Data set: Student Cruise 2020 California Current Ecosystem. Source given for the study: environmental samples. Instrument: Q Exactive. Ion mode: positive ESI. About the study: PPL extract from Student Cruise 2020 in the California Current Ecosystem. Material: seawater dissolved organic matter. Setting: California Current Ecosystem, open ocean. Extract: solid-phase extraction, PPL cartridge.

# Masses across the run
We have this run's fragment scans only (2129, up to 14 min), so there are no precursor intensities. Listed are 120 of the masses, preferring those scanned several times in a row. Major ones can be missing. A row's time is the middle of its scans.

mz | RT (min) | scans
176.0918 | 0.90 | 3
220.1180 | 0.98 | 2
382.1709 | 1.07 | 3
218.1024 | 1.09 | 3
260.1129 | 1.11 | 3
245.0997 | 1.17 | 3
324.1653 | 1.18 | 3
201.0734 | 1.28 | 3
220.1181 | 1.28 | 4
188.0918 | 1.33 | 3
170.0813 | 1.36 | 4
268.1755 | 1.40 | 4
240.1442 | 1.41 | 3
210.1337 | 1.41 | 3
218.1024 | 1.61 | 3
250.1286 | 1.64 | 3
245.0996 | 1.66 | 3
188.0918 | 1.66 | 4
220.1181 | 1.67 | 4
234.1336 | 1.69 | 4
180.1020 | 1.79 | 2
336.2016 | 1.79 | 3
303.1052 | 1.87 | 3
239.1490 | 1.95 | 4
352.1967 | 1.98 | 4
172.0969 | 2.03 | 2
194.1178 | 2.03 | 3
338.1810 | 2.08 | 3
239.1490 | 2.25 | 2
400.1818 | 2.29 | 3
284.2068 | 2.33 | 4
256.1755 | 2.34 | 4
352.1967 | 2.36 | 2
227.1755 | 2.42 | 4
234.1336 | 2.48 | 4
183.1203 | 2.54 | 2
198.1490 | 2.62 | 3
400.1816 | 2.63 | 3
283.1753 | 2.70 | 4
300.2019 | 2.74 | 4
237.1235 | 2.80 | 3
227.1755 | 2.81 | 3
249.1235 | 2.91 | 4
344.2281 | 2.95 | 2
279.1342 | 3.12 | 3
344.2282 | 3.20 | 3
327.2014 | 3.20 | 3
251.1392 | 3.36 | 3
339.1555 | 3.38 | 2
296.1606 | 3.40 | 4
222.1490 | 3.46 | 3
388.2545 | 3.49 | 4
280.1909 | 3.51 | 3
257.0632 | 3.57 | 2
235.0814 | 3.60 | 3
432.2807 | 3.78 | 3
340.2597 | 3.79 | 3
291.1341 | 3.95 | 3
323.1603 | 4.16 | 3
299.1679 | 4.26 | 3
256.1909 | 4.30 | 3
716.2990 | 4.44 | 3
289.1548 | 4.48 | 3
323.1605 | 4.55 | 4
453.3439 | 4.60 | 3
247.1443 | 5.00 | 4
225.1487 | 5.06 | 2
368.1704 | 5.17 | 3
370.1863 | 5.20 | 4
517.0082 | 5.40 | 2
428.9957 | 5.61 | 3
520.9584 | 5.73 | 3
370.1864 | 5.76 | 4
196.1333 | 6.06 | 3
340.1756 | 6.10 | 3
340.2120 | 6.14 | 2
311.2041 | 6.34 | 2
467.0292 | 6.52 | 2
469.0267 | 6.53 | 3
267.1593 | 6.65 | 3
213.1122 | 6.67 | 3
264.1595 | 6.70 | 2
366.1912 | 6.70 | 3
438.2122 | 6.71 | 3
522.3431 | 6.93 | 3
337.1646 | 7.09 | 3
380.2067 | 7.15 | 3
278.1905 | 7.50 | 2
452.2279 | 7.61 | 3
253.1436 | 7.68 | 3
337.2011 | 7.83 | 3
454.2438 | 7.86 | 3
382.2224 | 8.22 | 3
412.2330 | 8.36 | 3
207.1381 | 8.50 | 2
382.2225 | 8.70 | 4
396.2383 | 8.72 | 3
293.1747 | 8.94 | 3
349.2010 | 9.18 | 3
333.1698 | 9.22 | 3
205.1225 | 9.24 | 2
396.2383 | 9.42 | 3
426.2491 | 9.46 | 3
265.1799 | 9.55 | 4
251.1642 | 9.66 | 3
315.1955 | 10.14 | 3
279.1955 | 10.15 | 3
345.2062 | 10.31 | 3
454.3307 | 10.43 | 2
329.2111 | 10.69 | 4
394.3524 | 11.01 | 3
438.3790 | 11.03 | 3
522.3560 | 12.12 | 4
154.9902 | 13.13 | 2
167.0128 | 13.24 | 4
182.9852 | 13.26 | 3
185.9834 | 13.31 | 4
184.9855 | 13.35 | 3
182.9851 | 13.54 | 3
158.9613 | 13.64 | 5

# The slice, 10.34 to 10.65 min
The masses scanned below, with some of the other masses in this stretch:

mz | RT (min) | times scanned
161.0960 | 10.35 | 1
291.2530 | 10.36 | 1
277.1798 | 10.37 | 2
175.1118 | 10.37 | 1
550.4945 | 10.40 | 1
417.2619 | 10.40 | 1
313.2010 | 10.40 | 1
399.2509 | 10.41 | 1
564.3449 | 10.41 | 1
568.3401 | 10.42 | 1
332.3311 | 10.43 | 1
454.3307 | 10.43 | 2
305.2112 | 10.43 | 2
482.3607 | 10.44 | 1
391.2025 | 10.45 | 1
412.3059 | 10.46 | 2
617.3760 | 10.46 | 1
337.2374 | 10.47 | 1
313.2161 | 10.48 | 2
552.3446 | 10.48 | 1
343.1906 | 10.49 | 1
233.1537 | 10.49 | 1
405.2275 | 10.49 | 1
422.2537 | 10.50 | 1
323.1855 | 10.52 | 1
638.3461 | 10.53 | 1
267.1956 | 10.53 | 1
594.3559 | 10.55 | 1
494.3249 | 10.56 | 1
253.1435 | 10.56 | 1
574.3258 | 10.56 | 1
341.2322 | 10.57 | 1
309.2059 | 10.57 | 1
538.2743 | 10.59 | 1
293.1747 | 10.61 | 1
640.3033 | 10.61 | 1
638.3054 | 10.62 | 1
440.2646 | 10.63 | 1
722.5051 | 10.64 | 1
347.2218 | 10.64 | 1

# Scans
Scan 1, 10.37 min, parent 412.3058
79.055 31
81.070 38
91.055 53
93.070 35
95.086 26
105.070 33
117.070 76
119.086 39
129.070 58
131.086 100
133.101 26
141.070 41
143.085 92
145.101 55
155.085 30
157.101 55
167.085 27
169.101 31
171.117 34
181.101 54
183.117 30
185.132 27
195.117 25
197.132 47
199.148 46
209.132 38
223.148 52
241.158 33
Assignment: C23H42NO5+; most likely C23H38O5 as [M+NH4]+. No structure assigned. Confidence 0.90.

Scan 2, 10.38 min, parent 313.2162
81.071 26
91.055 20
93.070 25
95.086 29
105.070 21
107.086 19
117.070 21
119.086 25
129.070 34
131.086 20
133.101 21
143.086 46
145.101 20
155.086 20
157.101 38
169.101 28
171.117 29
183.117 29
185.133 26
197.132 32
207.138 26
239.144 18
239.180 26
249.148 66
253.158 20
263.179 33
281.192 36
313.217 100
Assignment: Ion formula C21H29O2+; adduct and structure open. Confidence 1.00.

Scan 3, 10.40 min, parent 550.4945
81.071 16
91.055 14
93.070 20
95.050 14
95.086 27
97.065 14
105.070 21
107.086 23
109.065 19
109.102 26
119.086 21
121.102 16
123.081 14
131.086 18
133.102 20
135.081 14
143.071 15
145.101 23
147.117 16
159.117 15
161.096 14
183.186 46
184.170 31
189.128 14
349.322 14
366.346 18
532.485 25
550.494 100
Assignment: Precursor loses H2O to 532.485. Small ions: 119.086 C9H11+, 109.102 C8H13+, 107.086 C8H11+, 105.070 C8H9+, 95.086 C7H11+. Candidate ion formulas, none certain: C33H64N3O3+, score 0.71. The first would be C33H63N3O3 as [M+H]+. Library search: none.

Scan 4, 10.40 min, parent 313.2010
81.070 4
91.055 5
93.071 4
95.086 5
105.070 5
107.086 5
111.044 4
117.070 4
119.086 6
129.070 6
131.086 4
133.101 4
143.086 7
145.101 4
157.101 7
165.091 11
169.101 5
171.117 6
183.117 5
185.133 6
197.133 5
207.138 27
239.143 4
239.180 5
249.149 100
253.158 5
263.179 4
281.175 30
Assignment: Precursor loses CH4O to 281.175. C17H29O5+; most likely C17H28O5 as [M+H]+. No structure assigned. Confidence 0.76.

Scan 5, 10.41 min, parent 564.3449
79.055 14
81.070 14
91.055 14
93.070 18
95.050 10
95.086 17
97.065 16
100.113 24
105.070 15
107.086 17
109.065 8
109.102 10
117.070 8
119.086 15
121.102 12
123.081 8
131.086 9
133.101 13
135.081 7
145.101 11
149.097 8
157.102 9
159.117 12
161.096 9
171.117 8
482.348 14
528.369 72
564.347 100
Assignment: Precursor loses HCl to 528.369. Small ions: 107.086 C8H11+, 100.113 C6H14N+, 97.065 C6H9O+, 95.086 C7H11+, 93.070 C7H9+. No formula scored well. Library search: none.

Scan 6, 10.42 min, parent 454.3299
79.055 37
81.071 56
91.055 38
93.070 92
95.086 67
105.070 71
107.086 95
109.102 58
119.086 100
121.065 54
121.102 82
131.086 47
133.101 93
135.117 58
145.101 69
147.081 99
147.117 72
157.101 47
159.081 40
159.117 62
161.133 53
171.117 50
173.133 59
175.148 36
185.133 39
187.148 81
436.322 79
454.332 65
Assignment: C29H44NO3+; most likely C29H43NO3 as [M+H]+. No structure assigned. Confidence 0.86.

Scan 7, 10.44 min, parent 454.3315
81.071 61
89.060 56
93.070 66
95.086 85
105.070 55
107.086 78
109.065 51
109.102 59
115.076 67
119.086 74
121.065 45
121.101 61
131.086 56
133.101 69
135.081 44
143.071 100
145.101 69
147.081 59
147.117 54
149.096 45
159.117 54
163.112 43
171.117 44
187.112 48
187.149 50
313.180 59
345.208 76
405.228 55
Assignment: C29H44NO3+; most likely C29H40O3 as [M+NH4]+. No structure assigned. Confidence 0.87.

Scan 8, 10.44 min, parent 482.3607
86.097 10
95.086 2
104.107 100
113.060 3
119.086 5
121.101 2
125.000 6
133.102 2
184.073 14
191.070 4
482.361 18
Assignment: Probably LPC O-16:0, C24H52NO6P, as [M+H]+. Confidence 0.81.

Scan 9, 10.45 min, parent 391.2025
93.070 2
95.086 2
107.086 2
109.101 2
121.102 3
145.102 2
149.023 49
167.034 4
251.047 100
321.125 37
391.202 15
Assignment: C22H32O4P+; most likely C22H31O4P as [M+H]+. No structure assigned. Confidence 0.98. Likely class: Organic phosphoric acids and derivatives.
Ranked candidates for C22H31O4P [M+H]+:
- bis[4-(2-methylbutan-2-yl)phenyl] hydrogen phosphate, CCC(C)(C)c1ccc(OP(=O)(O)Oc2ccc(C(C)(C)CC)cc2)cc1: 0.11
- other: 0.89

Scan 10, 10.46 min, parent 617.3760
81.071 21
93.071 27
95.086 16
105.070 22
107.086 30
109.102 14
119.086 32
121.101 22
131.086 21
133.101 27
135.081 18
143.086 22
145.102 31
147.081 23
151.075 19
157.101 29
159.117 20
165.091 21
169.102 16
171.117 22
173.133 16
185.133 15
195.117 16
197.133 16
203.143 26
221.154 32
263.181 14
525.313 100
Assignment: Small ions: 157.101 C12H13+, 121.101 C9H13+, 119.086 C9H11+, 107.086 C8H11+, 93.071 C7H9+. Candidate ion formulas, none certain: C39H54O4P+, score 0.21; C29H53N4O10+, score 0.10. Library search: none.

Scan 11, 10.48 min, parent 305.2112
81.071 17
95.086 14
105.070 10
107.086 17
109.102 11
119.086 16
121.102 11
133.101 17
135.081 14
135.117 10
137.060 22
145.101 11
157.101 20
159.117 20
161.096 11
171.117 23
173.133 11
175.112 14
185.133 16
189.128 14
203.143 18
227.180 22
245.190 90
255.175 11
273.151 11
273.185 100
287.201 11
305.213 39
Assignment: Ion formula C19H29O3+; adduct and structure open. Confidence 1.00.

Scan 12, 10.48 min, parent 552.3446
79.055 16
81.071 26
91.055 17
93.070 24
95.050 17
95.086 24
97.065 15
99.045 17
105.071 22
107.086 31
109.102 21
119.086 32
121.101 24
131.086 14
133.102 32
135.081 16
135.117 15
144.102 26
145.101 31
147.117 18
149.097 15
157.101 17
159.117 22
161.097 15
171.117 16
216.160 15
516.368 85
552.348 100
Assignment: Small ions: 121.101 C9H13+, 119.086 C9H11+, 107.086 C8H11+, 93.070 C7H9+, 81.071 C6H9+. No formula scored well. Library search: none.

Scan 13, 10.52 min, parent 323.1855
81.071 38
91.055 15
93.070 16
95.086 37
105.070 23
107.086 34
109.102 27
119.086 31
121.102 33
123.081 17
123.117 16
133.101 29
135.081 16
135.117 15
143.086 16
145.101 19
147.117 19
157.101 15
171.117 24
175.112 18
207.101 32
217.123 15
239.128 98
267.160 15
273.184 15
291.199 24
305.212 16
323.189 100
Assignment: Small ions: 121.102 C9H13+, 119.086 C9H11+, 107.086 C8H11+, 95.086 C7H11+, 81.071 C6H9+. No formula scored well. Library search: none.

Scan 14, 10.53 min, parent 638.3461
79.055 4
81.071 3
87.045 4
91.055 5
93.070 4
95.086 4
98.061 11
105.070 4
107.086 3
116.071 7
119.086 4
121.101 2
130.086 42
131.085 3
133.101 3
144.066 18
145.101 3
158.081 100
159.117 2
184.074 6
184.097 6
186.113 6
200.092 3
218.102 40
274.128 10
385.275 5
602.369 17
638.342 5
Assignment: Small ions: 158.081 C7H12NO3+, 144.066 C6H10NO3+, 130.086 C6H12NO2+, 116.071 C5H10NO2+, 98.061 C5H8NO+. No formula scored well. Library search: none.

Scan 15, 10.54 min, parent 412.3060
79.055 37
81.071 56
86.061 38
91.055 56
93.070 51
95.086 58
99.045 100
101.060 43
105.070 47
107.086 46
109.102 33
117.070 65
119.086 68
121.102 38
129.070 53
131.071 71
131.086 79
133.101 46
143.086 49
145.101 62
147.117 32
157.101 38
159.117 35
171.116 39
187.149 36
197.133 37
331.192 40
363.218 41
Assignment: Ion formula C23H42NO5+; adduct and structure open. Confidence 0.99.

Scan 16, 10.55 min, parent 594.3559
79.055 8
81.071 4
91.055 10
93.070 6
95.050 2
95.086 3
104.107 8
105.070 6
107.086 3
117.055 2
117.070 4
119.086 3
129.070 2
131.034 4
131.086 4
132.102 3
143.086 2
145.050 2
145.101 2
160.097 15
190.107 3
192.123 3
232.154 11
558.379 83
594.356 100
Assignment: Small ions: 160.097 C7H14NO3+, 104.107 C5H14NO+, 93.070 C7H9+, 91.055 C7H7+, 79.055 C6H7+. No formula scored well. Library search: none.

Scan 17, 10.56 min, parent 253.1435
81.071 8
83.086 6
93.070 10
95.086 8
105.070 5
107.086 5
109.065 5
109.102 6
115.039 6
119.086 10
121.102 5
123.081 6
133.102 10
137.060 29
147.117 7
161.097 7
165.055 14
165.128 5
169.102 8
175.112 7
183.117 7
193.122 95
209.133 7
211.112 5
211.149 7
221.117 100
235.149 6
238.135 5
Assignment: Ion formula C14H21O4+; adduct and structure open. Confidence 1.00.

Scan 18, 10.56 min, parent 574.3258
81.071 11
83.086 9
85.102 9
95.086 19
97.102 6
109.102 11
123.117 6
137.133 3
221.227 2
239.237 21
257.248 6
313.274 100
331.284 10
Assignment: A weak lead: SQMG 16:0, C25H48O11S, [M+NH4]+. Confidence 0.59.

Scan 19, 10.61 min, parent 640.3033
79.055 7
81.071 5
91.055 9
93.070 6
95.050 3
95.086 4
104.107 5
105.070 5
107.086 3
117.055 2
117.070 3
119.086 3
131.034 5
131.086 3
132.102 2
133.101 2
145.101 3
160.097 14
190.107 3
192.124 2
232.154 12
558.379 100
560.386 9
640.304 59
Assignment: Small ions: 160.097 C7H14NO3+, 105.070 C8H9+, 93.070 C7H9+, 91.055 C7H7+, 79.055 C6H7+. No formula scored well. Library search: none.

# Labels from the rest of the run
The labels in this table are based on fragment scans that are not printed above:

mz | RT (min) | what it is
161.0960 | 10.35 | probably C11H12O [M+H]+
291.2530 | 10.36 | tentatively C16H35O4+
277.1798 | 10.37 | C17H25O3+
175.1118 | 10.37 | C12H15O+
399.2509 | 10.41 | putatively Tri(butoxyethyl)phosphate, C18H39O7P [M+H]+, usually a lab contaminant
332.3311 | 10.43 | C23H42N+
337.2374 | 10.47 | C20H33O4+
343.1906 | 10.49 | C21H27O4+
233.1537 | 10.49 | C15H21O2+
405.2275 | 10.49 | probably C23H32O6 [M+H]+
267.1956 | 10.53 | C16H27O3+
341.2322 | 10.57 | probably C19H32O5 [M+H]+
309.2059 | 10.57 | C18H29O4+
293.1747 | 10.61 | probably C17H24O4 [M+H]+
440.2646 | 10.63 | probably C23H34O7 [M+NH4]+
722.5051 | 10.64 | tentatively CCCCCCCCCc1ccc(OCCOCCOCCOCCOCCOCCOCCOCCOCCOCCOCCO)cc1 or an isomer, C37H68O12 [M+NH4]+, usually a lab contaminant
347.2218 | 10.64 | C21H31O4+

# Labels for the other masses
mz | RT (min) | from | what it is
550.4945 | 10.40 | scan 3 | not assigned
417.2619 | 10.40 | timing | probably [M+Na]+ of the molecule that gives 412.3059 (C23H38O5)
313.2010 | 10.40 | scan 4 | probably C17H28O5 [M+H]+
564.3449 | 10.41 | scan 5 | not assigned
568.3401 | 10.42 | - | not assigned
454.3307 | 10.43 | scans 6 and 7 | probably C29H43NO3 [M+H]+
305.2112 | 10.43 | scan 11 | C19H29O3+
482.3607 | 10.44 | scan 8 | likely LPC O-16:0, C24H52NO6P [M+H]+
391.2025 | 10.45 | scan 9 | probably C22H31O4P [M+H]+
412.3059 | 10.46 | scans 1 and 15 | probably C23H38O5 [M+NH4]+
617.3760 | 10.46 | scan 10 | not assigned
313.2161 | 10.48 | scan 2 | C21H29O2+
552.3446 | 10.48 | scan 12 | not assigned
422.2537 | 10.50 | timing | probably [M+NH4]+ of the molecule that gives 405.2275 (C23H32O6)
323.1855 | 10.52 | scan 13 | not assigned
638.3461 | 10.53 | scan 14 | not assigned
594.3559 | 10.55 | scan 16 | not assigned
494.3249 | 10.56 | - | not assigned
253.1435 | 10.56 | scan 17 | C14H21O4+
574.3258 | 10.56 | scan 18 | tentatively SQMG 16:0, C25H48O11S [M+NH4]+
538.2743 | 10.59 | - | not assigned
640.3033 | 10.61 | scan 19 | not assigned
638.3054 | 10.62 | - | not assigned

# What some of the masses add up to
- At 10.46 min, 2 masses probably come from one molecule, C23H38O5: 412.3059 [M+NH4]+ and 417.2619 [M+Na]+.
- At 10.49 min, 2 masses probably come from one molecule, C23H32O6: 405.2275 [M+H]+ and 422.2537 [M+NH4]+.